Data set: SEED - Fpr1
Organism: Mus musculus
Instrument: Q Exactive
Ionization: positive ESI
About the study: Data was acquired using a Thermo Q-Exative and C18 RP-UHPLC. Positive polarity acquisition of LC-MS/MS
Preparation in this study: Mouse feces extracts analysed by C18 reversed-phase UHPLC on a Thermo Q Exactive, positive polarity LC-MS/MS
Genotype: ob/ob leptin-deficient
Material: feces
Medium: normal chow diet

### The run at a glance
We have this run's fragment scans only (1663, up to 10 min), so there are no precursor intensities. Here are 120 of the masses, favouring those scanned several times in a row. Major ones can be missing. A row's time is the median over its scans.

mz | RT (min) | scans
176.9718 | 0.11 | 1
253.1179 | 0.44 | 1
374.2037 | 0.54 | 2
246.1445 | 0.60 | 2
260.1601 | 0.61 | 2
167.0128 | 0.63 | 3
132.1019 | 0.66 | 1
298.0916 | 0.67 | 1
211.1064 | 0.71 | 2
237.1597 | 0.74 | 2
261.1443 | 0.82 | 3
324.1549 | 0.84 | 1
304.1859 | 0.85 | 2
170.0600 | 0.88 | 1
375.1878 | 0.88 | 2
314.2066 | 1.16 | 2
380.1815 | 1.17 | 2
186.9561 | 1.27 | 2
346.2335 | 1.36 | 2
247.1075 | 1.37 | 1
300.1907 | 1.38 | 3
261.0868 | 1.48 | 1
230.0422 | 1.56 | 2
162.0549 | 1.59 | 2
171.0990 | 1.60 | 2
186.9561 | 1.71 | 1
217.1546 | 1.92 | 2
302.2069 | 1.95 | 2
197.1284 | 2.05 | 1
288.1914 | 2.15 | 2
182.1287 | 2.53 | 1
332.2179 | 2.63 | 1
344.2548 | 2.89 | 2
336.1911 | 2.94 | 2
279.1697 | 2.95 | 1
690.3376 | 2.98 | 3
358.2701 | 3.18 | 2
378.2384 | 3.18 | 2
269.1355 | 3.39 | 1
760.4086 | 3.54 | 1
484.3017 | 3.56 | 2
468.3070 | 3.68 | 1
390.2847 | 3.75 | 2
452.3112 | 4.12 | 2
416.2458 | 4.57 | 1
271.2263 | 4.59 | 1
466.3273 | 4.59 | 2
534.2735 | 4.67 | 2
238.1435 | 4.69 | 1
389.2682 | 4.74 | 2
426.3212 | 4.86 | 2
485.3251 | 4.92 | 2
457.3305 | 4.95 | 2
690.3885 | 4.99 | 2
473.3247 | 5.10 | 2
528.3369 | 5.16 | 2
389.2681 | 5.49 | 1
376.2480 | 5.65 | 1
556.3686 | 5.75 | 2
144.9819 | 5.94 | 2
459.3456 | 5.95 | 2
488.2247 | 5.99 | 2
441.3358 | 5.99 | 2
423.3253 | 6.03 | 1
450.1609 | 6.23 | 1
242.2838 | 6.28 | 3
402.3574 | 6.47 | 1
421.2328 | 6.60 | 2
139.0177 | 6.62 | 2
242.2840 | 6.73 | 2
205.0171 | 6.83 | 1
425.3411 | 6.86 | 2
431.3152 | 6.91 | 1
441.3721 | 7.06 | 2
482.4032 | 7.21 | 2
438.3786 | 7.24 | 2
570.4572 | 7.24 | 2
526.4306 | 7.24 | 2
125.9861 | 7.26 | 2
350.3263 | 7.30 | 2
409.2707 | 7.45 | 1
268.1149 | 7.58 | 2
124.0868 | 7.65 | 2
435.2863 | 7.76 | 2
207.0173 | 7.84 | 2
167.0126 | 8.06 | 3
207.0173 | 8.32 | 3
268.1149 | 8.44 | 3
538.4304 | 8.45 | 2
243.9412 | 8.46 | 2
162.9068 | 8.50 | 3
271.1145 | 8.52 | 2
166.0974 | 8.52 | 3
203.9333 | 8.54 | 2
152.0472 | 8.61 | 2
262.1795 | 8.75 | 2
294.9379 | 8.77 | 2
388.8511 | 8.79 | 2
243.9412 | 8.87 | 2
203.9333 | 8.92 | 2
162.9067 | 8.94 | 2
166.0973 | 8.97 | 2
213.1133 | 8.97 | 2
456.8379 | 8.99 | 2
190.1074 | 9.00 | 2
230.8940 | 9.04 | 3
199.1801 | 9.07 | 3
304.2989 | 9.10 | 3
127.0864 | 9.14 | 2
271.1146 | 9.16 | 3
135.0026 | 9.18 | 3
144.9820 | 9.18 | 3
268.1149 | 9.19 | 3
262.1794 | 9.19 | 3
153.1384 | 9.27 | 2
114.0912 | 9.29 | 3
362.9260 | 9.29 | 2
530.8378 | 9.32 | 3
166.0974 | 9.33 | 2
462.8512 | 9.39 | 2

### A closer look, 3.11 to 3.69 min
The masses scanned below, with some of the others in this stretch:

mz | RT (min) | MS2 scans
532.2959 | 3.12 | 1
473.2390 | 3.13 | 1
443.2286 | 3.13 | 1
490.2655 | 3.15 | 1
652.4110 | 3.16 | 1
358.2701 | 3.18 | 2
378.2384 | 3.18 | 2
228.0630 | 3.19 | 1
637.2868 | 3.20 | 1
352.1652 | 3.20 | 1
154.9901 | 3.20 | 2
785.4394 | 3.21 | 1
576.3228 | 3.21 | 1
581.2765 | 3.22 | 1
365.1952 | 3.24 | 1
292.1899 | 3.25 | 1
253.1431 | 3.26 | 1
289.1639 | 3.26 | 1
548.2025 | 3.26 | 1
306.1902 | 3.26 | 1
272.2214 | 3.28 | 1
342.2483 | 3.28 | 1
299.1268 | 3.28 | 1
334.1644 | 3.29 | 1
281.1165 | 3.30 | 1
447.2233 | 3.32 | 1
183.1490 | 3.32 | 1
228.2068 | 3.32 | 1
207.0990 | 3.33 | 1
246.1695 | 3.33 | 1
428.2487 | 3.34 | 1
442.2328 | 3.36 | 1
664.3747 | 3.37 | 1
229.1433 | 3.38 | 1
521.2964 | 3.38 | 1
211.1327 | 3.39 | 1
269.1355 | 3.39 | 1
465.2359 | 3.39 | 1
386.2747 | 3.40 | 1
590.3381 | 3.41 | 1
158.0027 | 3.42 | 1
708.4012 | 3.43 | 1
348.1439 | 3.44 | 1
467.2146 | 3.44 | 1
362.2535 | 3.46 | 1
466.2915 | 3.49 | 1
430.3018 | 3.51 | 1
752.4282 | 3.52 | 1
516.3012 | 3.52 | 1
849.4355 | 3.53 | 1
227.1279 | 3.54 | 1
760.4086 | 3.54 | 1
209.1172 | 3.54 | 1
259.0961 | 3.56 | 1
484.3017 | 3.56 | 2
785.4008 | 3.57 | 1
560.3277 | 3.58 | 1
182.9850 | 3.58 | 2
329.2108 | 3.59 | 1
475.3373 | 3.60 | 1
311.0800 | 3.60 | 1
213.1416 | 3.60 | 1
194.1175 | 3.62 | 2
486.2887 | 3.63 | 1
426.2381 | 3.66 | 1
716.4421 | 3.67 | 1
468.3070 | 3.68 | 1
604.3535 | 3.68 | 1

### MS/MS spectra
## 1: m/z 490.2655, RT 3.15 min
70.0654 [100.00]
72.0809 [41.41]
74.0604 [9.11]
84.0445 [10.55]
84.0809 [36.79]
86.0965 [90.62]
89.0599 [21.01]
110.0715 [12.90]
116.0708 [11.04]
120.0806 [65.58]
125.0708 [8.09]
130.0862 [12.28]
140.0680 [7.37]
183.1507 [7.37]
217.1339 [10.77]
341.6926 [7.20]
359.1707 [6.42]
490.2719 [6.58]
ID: Ion C24H36N5O6+, likely [M+H]+ of C24H35N5O6; structure open.
Ranked candidates for C24H35N5O6 [M+H]+:
0.17 CC(C)C(NC(=O)C(Cc1ccccc1)NC(=O)C1CCCN1)C(=O)NC(CCC(N)=O)C(=O)O (in silico)
0.83 not listed
Fragment ions:
70.0654: C4H8N+
72.0809: C4H10N+
74.0604: C3H8NO+
84.0445: C4H6NO+
84.0809: C5H10N+
86.0965: C5H12N+
110.0715: C5H8N3+
116.0708: C5H10NO2+
120.0806: C8H10N+
125.0708: C6H9N2O+
130.0862: C6H12NO2+
217.1339: C13H17N2O+
359.1707: C18H23N4O4+
490.2719: C24H36N5O6+ precursor

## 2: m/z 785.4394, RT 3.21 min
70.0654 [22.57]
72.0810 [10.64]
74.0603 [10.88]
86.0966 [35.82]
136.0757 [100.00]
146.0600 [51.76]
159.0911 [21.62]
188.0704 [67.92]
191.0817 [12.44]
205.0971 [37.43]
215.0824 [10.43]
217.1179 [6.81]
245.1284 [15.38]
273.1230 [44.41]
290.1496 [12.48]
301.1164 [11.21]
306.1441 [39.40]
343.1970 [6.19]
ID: By mass alone: 159.0911 C10H11N2+, 136.0757 C8H10NO+, 86.0966 C5H12N+, 74.0603 C3H8NO+, 72.0810 C4H10N+, 70.0654 C4H8N+. No confident formula. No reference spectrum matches.

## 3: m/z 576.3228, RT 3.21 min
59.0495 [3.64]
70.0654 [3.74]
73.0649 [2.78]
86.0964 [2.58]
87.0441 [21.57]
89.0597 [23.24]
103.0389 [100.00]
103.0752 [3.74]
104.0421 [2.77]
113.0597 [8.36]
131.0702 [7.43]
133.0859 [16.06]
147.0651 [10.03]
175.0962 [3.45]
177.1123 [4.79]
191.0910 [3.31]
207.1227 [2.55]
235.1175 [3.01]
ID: Ion C24H50NO14+, likely [M+NH4]+ of C24H46O14; structure open. Class: Carboxylic acids and derivatives.
Ranked candidates for C24H46O14 [M+NH4]+:
0.27 COC(=O)CCOCCOCCOCCOCCOCCOCCOCCOCCOCCOCC(=O)O
0.14 O=CCOCCOCCOCCOCCOCCOCCOCCOCCOCCOCCOCC(=O)O
0.14 CC(=O)OCCOCCOCCOCCOCCOCCOCCOCCOCCOCCOCC(=O)O
0.04 COC(=O)COCCOCCOCCOCCOCCOCCOCCOCCOCCOCC(=O)OC
0.41 not listed
Fragment ions:
87.0441: C4H7O2+
89.0597: C4H9O2+
103.0389: C4H7O3+
113.0597: C6H9O2+
131.0702: C6H11O3+
133.0859: C6H13O3+
147.0651: C6H11O4+
177.1123: C8H17O4+

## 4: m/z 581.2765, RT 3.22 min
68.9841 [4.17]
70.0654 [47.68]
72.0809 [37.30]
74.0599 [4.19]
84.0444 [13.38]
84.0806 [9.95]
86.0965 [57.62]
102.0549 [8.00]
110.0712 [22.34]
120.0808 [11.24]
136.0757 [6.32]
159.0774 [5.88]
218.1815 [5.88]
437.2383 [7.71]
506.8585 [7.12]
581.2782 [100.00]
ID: Elutes with scan 3, and the two masses fit one molecule, C24H46O14, as [M+NH4]+ there and [M+Na]+ here. Going by this scan only: By mass alone: 136.0757 C8H10NO+, 120.0808 C8H10N+, 110.0712 C5H8N3+, 102.0549 C4H8NO2+, 86.0965 C5H12N+, 84.0806 C5H10N+, 84.0444 C4H6NO+, 74.0599 C3H8NO+, 72.0809 C4H10N+, 70.0654 C4H8N+. No confident formula. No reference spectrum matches.

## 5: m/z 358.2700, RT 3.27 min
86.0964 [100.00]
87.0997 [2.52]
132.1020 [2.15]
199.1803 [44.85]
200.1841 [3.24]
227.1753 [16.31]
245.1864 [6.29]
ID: Ion C18H36N3O4+, likely [M+H]+ of C18H35N3O4; structure open.
Ranked candidates for C18H35N3O4 [M+H]+:
0.15 Leu-leu-leu, CC(C)CC(N)C(=O)NC(CC(C)C)C(=O)NC(CC(C)C)C(=O)O
0.04 Ile-Ile-Ile, CCC(C)C(N)C(=O)NC(C(=O)NC(C(=O)O)C(C)CC)C(C)CC
0.81 not listed
Fragment ions:
86.0964: C5H12N+
199.1803: C11H23N2O+
227.1753: C12H23N2O2+
245.1864: C12H25N2O3+

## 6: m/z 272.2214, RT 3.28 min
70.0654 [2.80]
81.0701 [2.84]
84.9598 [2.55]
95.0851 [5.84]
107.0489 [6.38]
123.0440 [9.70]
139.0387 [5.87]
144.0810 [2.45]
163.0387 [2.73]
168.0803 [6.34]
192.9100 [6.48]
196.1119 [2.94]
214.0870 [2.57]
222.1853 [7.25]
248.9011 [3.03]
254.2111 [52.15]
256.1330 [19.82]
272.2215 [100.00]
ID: Tentatively COC(=O)CCCCCCCC1CCC(O)C(C)N1 or a related isomer (C15H29NO3, [M+H]+).
Ranked candidates for C15H29NO3 [M+H]+:
0.41 COC(=O)CCCCCCCC1CCC(O)C(C)N1
0.59 not listed
Fragment ions:
70.0654: C4H8N+
81.0701: C6H9+
95.0851: C7H11+
107.0489: C7H7O+
123.0440: C7H7O2+
222.1853: C14H24NO+
254.2111: C15H28NO2+
272.2215: C15H30NO3+ precursor

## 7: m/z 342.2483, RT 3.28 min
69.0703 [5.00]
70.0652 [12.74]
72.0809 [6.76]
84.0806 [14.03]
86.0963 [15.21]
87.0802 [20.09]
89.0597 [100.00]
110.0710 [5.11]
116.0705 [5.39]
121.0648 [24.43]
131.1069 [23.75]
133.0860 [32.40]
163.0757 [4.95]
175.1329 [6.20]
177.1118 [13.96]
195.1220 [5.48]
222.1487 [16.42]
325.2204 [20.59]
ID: Tentatively CCCOCCOCCOCCOCCOCCOCCO (C15H32O7, [M+NH4]+). Class: Organooxygen compounds.
Ranked candidates for C15H32O7 [M+NH4]+:
0.58 CCCOCCOCCOCCOCCOCCOCCO
0.42 not listed
Fragment ions:
69.0703: C5H9+
87.0802: C5H11O+
89.0597: C4H9O2+
121.0648: C8H9O+
131.1069: C7H15O2+
133.0860: C6H13O3+
163.0757: C10H11O2+
175.1329: C9H19O3+
177.1118: C8H17O4+
195.1220: C8H19O5+

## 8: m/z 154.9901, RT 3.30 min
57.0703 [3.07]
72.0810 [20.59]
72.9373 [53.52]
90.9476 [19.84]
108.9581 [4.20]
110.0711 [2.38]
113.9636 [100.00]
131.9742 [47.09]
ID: Reads as inorganic or metal-containing ion.

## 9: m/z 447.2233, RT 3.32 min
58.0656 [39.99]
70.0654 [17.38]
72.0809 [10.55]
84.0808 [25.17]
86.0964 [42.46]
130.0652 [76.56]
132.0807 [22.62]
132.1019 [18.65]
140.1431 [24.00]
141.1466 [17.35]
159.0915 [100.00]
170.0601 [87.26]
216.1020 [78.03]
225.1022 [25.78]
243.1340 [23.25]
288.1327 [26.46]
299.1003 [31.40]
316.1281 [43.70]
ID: Tentatively CCC(C)C(NC(=O)C(CCC(=O)O)NC(=O)C(N)Cc1c[nH]c2ccccc12)C(=O)O or a related isomer (C22H30N4O6, [M+H]+). Class: Polypeptides.
Ranked candidates for C22H30N4O6 [M+H]+:
0.25 CCC(C)C(NC(=O)C(CCC(=O)O)NC(=O)C(N)Cc1c[nH]c2ccccc12)C(=O)O
0.06 CC(C)CC(NC(=O)C(CCC(=O)O)NC(=O)C(N)Cc1c[nH]c2ccccc12)C(=O)O
0.69 not listed
Fragment ions:
58.0656: C3H8N+
70.0654: C4H8N+
72.0809: C4H10N+
84.0808: C5H10N+
86.0964: C5H12N+
130.0652: C9H8N+
132.0807: C9H10N+
132.1019: C6H14NO2+
140.1431: C9H18N+
159.0915: C10H11N2+
170.0601: C11H8NO+
216.1020: C13H14NO2+
225.1022: C14H13N2O+
243.1340: C11H19N2O4+
288.1327: C12H20N2O6+•
316.1281: C16H18N3O4+

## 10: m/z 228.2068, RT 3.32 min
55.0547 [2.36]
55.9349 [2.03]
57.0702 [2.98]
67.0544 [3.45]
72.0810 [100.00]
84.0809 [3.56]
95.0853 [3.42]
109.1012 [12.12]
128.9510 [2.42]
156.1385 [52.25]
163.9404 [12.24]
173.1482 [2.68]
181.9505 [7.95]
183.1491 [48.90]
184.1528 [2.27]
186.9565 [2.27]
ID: Best ion formula, uncertain: C12H26N3O+.
Fragment ions:
72.0810: C4H10N+
109.1012: C8H13+
156.1385: C9H18NO+
183.1491: C10H19N2O+

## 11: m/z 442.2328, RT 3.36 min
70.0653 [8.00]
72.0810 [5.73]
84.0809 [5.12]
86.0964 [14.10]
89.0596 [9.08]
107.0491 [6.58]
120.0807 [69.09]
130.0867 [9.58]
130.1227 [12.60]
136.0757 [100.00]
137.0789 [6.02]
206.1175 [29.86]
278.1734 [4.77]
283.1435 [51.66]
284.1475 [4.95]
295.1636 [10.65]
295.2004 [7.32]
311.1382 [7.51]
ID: Ion C24H32N3O5+, likely [M+H]+ of C24H31N3O5; structure open. Class: Carboxylic acids and derivatives.
Ranked candidates for C24H31N3O5 [M+H]+:
0.09 Tyr-Phe-Leu, CC(C)CC(NC(=O)C(Cc1ccccc1)NC(=O)C(N)Cc1ccc(O)cc1)C(=O)O
0.08 Phe-Tyr-Leu, CC(C)CC(NC(=O)C(Cc1ccc(O)cc1)NC(=O)C(N)Cc1ccccc1)C(=O)O
0.06 Phe-Tyr-Ile, CCC(C)C(NC(=O)C(Cc1ccc(O)cc1)NC(=O)C(N)Cc1ccccc1)C(=O)O
0.04 Tyr-Phe-Ile, CCC(C)C(NC(=O)C(Cc1ccccc1)NC(=O)C(N)Cc1ccc(O)cc1)C(=O)O
0.73 not listed
Fragment ions:
70.0653: C4H8N+
72.0810: C4H10N+
84.0809: C5H10N+
86.0964: C5H12N+
107.0491: C7H7O+
120.0807: C8H10N+
130.0867: C6H12NO2+
130.1227: C7H16NO+
136.0757: C8H10NO+
206.1175: C12H16NO2+
283.1435: C17H19N2O2+
295.2004: C16H27N2O3+
311.1382: C18H19N2O3+

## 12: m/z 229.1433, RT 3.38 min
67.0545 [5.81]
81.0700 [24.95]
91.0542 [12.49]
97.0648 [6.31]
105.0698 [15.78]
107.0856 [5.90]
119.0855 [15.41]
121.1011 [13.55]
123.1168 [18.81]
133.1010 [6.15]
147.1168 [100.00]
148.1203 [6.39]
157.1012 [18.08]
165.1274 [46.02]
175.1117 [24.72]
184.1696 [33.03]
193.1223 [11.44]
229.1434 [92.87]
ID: Probably FA 12:2;O2, C12H20O4, as [M+H]+.
Fragment ions:
67.0545: C5H7+
81.0700: C6H9+
91.0542: C7H7+
97.0648: C6H9O+
105.0698: C8H9+
107.0856: C8H11+
119.0855: C9H11+
121.1011: C9H13+
123.1168: C9H15+
133.1010: C10H13+
147.1168: C11H15+
157.1012: C12H13+
165.1274: C11H17O+
175.1117: C12H15O+
193.1223: C12H17O2+
229.1434: C12H21O4+ precursor

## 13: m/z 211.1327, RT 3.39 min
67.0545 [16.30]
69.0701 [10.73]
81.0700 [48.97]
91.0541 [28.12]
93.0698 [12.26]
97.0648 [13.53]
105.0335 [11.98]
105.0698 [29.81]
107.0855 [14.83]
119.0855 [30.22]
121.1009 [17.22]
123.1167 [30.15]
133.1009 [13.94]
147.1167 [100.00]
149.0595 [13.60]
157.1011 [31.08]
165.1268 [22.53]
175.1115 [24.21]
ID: Comes out with scan 12, and the two masses fit one molecule, C12H20O4, as [M+H]+ there and [M+H-H2O]+ here. A weak lead: FA 12:2;O2, C12H20O4, [M+H-H2O]+.
Fragment ions:
67.0545: C5H7+
69.0701: C5H9+
81.0700: C6H9+
91.0541: C7H7+
93.0698: C7H9+
97.0648: C6H9O+
105.0335: C7H5O+
105.0698: C8H9+
107.0855: C8H11+
119.0855: C9H11+
121.1009: C9H13+
123.1167: C9H15+
133.1009: C10H13+
147.1167: C11H15+
149.0595: C9H9O2+
157.1011: C12H13+
165.1268: C11H17O+
175.1115: C12H15O+

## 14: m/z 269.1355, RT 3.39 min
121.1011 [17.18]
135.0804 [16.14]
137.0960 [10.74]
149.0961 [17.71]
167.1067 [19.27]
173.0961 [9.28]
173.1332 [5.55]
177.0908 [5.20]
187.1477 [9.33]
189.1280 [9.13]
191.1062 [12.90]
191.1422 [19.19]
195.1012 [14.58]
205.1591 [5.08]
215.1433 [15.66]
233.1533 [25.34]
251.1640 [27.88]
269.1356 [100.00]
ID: No confident formula. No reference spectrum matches.

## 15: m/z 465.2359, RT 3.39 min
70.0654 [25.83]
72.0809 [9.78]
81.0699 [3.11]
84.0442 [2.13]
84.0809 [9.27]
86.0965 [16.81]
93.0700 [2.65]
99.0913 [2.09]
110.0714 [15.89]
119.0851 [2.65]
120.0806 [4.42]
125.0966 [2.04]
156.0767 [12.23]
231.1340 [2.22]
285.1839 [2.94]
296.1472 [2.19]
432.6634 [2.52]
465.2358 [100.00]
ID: By mass alone: 156.0767 C6H10N3O2+, 125.0966 C8H13O+, 120.0806 C8H10N+, 119.0851 C9H11+, 110.0714 C5H8N3+, 99.0913 C5H11N2+, 93.0700 C7H9+, 86.0965 C5H12N+, 84.0809 C5H10N+, 84.0442 C4H6NO+, 81.0699 C6H9+, 72.0809 C4H10N+, 70.0654 C4H8N+. No confident formula. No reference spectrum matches.

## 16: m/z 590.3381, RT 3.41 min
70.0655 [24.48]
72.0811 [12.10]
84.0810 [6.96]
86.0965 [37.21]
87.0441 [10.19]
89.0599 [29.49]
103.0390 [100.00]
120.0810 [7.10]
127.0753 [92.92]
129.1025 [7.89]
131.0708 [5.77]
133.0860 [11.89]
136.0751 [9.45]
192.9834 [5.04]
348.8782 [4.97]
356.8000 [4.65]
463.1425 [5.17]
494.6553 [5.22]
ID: By mass alone: 133.0860 C6H13O3+, 131.0708 C6H11O3+, 129.1025 C6H13N2O+, 127.0753 C7H11O2+, 120.0810 C8H10N+, 103.0390 C4H7O3+, 89.0599 C4H9O2+, 87.0441 C4H7O2+, 86.0965 C5H12N+, 84.0810 C5H10N+, 72.0811 C4H10N+, 70.0655 C4H8N+. Candidate ion formulas, none certain: C26H48N5O10+ 0.11. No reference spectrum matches.

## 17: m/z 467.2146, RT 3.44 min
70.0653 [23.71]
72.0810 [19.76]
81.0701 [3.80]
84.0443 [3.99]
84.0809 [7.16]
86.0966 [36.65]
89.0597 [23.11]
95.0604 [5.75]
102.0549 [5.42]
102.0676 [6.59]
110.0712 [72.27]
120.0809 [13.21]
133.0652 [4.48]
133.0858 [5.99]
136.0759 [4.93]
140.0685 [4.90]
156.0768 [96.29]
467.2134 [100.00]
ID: Ion formula C24H32N2NaO6+; adduct and structure open. This ion alone may not settle the call.
Fragment ions:
70.0653: C4H8N+
72.0810: C4H10N+
84.0443: C4H6NO+
84.0809: C5H10N+
86.0966: C5H12N+
95.0604: C5H7N2+
102.0549: C4H8NO2+
120.0809: C8H10N+
133.0652: C9H9O+
136.0759: C8H10NO+
140.0685: C5H11NNaO2+
467.2134: C24H32N2NaO6+ precursor

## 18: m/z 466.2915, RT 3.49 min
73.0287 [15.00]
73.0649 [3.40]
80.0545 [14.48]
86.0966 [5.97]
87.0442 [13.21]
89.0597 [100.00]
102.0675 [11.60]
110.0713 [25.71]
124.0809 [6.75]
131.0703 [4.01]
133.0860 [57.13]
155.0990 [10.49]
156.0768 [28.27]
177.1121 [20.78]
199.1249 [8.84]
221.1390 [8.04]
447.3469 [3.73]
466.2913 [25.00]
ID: Ion C24H40N3O6+, likely [M+H]+ of C24H39N3O6; structure open. This scan alone may not settle the call.
Fragment ions:
73.0287: C3H5O2+
86.0966: C5H12N+
87.0442: C4H7O2+
110.0713: C5H8N3+
131.0703: C6H11O3+
156.0768: C6H10N3O2+
466.2913: C24H40N3O6+ precursor

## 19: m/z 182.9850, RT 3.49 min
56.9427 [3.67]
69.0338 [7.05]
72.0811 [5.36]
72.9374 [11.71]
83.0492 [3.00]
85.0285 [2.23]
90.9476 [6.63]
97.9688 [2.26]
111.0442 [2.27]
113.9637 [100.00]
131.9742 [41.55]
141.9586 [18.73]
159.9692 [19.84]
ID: Reads as inorganic or metal-containing ion.

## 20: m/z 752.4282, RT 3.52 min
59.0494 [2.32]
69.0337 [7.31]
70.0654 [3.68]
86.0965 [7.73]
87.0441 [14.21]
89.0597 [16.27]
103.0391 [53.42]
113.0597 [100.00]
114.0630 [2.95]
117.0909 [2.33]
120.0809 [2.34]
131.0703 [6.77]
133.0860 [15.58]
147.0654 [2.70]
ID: By mass alone: 133.0860 C6H13O3+, 131.0703 C6H11O3+, 113.0597 C6H9O2+, 103.0391 C4H7O3+, 89.0597 C4H9O2+, 87.0441 C4H7O2+, 86.0965 C5H12N+, 69.0337 C4H5O+. Candidate ion formulas, none certain: C32H66NO18+ 0.20. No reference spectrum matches.

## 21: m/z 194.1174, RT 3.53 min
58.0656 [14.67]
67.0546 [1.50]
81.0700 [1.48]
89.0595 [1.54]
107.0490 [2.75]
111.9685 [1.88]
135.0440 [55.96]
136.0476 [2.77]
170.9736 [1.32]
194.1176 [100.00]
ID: Tentatively (4-carboxyphenyl)methyl-trimethylazanium, C[N+](C)(C)Cc1ccc(C(=O)O)cc1 (C11H16NO2, [M]+).
Ranked candidates for C11H16NO2 [M]+:
0.58 (4-carboxyphenyl)methyl-trimethylazanium, C[N+](C)(C)Cc1ccc(C(=O)O)cc1
0.06 (3-carboxyphenyl)methyl-trimethylazanium, C[N+](C)(C)Cc1cccc(C(=O)O)c1
0.36 not listed
Fragment ions:
58.0656: C3H8N+
107.0490: C7H7O+
135.0440: C8H7O2+
194.1176: C11H16NO2+ precursor

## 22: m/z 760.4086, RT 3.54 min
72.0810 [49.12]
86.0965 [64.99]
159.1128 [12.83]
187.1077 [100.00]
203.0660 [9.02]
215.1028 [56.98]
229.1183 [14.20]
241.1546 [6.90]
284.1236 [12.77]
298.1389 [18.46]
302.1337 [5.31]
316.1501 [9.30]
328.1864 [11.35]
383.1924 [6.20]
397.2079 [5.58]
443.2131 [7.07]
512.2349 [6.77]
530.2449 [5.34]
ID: By mass alone: 159.1128 C7H15N2O2+, 86.0965 C5H12N+, 72.0810 C4H10N+. No confident formula. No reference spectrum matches.

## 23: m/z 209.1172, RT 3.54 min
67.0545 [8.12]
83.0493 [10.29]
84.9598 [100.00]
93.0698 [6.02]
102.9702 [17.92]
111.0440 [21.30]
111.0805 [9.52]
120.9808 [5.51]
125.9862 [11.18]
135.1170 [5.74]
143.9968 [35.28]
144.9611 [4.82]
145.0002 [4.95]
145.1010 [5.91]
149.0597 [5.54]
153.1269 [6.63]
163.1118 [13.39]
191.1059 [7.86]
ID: Ion formula C12H17O3+; adduct and structure open. Some main peaks are unassigned, so the spectrum may be mixed.

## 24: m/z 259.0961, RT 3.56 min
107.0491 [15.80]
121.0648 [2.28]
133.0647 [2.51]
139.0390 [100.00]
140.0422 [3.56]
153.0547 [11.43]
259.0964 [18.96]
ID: Level 3: related to the [M+H]+ ion of Equol, Oc1ccc(C2COc3cc(O)ccc3C2)cc1, with +O (+15.9949 Da). So [M+H]+ of C15H14O4. The link is tentative.
Fragment ions:
107.0491: C7H7O+
121.0648: C8H9O+
133.0647: C9H9O+
139.0390: C7H7O3+
153.0547: C8H9O3+
259.0964: C15H15O4+ precursor

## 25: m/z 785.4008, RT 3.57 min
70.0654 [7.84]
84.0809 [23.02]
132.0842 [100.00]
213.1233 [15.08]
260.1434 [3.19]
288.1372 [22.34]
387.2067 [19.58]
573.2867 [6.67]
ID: Ion C38H57N8O8S+, likely [M+H]+ of C38H56N8O8S; structure open.
Ranked candidates for C38H56N8O8S [M+H]+:
0.10 CSCCC(C(=O)NC(CCC(N)=O)C(=O)NC(C(=O)NC(Cc1c[nH]c2ccccc12)C(=O)N1CCCC1C(=O)N1CCCC1C(=O)O)C(C)C)N(C)C (in silico)
0.90 not listed
Fragment ions:
70.0654: C4H8N+
84.0809: C5H10N+
132.0842: C6H14NS+

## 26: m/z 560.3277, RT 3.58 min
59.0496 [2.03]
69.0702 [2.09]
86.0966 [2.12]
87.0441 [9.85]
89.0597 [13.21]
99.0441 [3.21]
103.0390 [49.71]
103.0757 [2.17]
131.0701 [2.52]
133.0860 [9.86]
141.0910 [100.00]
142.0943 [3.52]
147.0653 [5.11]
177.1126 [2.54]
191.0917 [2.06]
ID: Ion C24H50NO13+, likely [M+NH4]+ of C24H46O13; structure open.
Fragment ions:
87.0441: C4H7O2+
89.0597: C4H9O2+
103.0390: C4H7O3+
133.0860: C6H13O3+
141.0910: C8H13O2+
147.0653: C6H11O4+

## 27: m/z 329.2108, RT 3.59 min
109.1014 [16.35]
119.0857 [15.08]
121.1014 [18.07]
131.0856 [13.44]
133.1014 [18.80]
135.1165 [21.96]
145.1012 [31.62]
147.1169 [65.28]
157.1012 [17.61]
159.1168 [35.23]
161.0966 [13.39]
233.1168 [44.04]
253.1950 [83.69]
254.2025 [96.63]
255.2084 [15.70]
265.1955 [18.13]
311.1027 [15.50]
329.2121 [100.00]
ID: Formula only (level 4): ion C21H29O3+; adduct uncertain.
Fragment ions:
109.1014: C8H13+
119.0857: C9H11+
121.1014: C9H13+
131.0856: C10H11+
133.1014: C10H13+
135.1165: C10H15+
145.1012: C11H13+
147.1169: C11H15+
157.1012: C12H13+
159.1168: C12H15+
161.0966: C11H13O+
233.1168: C14H17O3+
253.1950: C19H25+
254.2025: C19H26+•
265.1955: C20H25+
329.2121: C21H29O3+ precursor

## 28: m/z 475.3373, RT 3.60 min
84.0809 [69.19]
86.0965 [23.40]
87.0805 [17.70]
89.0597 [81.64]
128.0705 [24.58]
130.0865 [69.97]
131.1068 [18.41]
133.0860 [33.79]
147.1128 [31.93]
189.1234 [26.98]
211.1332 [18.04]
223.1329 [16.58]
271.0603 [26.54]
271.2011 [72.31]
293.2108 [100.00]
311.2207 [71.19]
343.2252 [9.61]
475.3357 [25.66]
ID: Best ion formula, uncertain: C24H47N2O7+.
Fragment ions:
84.0809: C5H10N+
86.0965: C5H12N+
87.0805: C5H11O+
128.0705: C6H10NO2+
130.0865: C6H12NO2+
131.1068: C7H15O2+
147.1128: C6H15N2O2+
189.1234: C8H17N2O3+
211.1332: C12H19O3+
223.1329: C13H19O3+
271.2011: C14H27N2O3+
311.2207: C18H31O4+
343.2252: C22H31O3+
475.3357: C24H47N2O7+ precursor

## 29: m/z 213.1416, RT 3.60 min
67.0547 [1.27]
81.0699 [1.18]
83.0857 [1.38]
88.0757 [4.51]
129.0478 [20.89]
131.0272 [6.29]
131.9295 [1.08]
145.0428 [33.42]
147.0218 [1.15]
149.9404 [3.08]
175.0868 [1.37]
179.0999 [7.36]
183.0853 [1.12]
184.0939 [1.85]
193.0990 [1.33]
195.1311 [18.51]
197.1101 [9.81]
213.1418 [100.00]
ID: Precursor loses H2O to 195.1311. No confident formula. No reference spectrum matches.

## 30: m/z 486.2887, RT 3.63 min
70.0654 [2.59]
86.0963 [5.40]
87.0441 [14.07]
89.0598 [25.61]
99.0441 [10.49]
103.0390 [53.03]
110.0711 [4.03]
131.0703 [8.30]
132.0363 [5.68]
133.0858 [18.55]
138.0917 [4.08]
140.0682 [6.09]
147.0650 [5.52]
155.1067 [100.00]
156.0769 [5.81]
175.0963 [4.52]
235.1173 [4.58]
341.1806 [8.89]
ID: Ion C21H44NO11+, likely [M+NH4]+ of C21H40O11; structure open.
Fragment ions:
87.0441: C4H7O2+
89.0598: C4H9O2+
99.0441: C5H7O2+
103.0390: C4H7O3+
131.0703: C6H11O3+
133.0858: C6H13O3+
147.0650: C6H11O4+
155.1067: C9H15O2+
175.0963: C8H15O4+
235.1173: C10H19O6+
341.1806: C14H29O9+

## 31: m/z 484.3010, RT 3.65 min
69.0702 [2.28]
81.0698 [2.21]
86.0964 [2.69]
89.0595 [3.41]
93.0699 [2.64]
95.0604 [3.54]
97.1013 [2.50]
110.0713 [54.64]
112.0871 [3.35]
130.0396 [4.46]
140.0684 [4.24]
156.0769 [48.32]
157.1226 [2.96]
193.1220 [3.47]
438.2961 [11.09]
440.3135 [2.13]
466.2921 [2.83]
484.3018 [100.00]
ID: Level 3: related to the [M+H]+ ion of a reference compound, CCCCCCCCCCCC(=O)NC(Cc1c[nH]cn1)C(=O)O, with +C6H10O4 (+146.0579 Da). Likely C24H41N3O7, observed as [M+H]+. The scaffold is a hypothesis.
Fragment ions:
81.0698: C6H9+
95.0604: C5H7N2+
110.0713: C5H8N3+
112.0871: C5H10N3+
156.0769: C6H10N3O2+
438.2961: C23H40N3O5+
466.2921: C24H40N3O6+
484.3018: C24H42N3O7+ precursor

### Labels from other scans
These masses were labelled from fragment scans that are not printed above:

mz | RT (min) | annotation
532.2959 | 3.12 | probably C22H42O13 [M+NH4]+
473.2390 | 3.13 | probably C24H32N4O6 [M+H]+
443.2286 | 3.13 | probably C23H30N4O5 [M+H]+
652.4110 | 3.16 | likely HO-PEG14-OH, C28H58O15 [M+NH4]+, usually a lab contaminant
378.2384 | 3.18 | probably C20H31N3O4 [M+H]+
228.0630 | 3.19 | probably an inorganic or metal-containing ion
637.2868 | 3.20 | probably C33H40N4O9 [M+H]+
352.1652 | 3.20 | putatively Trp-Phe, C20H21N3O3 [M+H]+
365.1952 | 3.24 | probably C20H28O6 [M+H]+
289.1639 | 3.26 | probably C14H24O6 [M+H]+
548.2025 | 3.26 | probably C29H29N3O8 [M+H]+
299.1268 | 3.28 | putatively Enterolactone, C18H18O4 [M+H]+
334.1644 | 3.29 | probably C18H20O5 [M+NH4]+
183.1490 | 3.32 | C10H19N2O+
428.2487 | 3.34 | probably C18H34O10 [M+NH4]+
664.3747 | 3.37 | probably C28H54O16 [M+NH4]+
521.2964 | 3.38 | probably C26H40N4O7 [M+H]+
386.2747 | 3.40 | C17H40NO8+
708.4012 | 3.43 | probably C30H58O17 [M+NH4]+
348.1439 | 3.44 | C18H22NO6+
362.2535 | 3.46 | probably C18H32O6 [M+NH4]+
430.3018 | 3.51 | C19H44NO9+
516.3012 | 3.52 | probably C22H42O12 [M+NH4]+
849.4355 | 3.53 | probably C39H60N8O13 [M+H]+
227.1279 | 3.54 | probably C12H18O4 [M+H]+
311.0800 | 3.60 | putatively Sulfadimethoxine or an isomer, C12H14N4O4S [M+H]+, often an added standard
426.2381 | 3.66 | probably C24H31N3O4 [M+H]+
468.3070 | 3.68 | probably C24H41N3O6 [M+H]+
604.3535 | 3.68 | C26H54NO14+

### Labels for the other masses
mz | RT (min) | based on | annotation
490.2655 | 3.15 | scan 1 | probably C24H35N5O6 [M+H]+
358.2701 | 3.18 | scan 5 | probably C18H35N3O4 [M+H]+
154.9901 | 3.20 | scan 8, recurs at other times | probably an inorganic or metal-containing ion (perhaps background, or a peak's tail)
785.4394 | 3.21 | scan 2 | unlabelled
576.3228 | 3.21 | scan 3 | probably C24H46O14 [M+NH4]+
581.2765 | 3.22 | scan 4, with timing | probably [M+Na]+ of the molecule that gives 576.3228 (C24H46O14)
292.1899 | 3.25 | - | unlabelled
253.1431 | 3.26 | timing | probably [M+H-2H2O]+ of the molecule that gives 289.1639 (C14H24O6)
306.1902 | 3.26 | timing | probably [M+NH4]+ of the molecule that gives 289.1639 (C14H24O6)
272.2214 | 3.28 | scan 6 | tentatively COC(=O)CCCCCCCC1CCC(O)C(C)N1 or an isomer, C15H29NO3 [M+H]+
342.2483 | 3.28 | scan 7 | tentatively CCCOCCOCCOCCOCCOCCOCCO, C15H32O7 [M+NH4]+, usually a lab contaminant
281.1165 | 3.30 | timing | probably [M+H-H2O]+ of the molecule that gives 299.1268 (putatively Enterolactone)
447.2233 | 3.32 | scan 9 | tentatively CCC(C)C(NC(=O)C(CCC(=O)O)NC(=O)C(N)Cc1c[nH]c2ccccc12)C(=O)O or an isomer, C22H30N4O6 [M+H]+
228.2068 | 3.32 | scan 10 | tentatively C12H26N3O+
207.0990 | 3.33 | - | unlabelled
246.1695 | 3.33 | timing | probably [M+NH4]+ of the molecule that gives 229.1433 (likely FA 12:2;O2)
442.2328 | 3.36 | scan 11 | probably C24H31N3O5 [M+H]+
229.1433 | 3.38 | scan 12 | likely FA 12:2;O2, C12H20O4 [M+H]+
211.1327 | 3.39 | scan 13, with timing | probably [M+H-H2O]+ of the molecule that gives 229.1433 (likely FA 12:2;O2)
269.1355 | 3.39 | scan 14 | unlabelled
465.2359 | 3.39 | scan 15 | unlabelled
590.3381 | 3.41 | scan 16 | unlabelled
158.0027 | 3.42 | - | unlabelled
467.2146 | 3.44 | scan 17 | probably C24H32N2NaO6+
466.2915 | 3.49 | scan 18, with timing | probably [M+H-H2O]+ of the molecule that gives 484.3017 (C24H41N3O7)
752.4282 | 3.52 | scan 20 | unlabelled
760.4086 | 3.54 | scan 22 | unlabelled
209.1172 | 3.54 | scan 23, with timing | probably [M+H-H2O]+ of the molecule that gives 227.1279 (C12H18O4)
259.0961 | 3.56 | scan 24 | probably C15H14O4 [M+H]+
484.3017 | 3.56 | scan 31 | probably C24H41N3O7 [M+H]+
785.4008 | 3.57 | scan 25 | probably C38H56N8O8S [M+H]+
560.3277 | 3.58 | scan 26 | probably C24H46O13 [M+NH4]+
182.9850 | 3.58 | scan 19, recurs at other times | probably an inorganic or metal-containing ion (perhaps background, or a peak's tail)
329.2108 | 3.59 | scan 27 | C21H29O3+
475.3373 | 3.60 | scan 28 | tentatively C24H47N2O7+
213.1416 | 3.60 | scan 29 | unlabelled
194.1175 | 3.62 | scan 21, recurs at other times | tentatively (4-carboxyphenyl)methyl-trimethylazanium, C11H16NO2 [M]+, usually a lab contaminant (perhaps background, or a peak's tail)
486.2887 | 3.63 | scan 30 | probably C21H40O11 [M+NH4]+
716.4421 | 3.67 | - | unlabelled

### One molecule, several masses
- At 3.21 min, 2 masses probably come from one molecule, C24H46O14: 576.3228 [M+NH4]+ and 581.2765 [M+Na]+.
- At 3.26 min, 3 masses probably come from one molecule, C14H24O6: 289.1639 [M+H]+, 306.1902 [M+NH4]+ and 253.1431 [M+H-2H2O]+.
- At 3.28 min, 2 masses probably come from one molecule, putatively Enterolactone (C18H18O4): 299.1268 [M+H]+ and 281.1165 [M+H-H2O]+.
- At 3.38 min, 3 masses probably come from one molecule, likely FA 12:2;O2 (C12H20O4): 229.1433 [M+H]+, 246.1695 [M+NH4]+ and 211.1327 [M+H-H2O]+.
- At 3.54 min, 2 masses probably come from one molecule, C12H18O4: 227.1279 [M+H]+ and 209.1172 [M+H-H2O]+.
- At 3.56 min, 2 masses probably come from one molecule, C24H41N3O7: 484.3017 [M+H]+ and 466.2915 [M+H-H2O]+.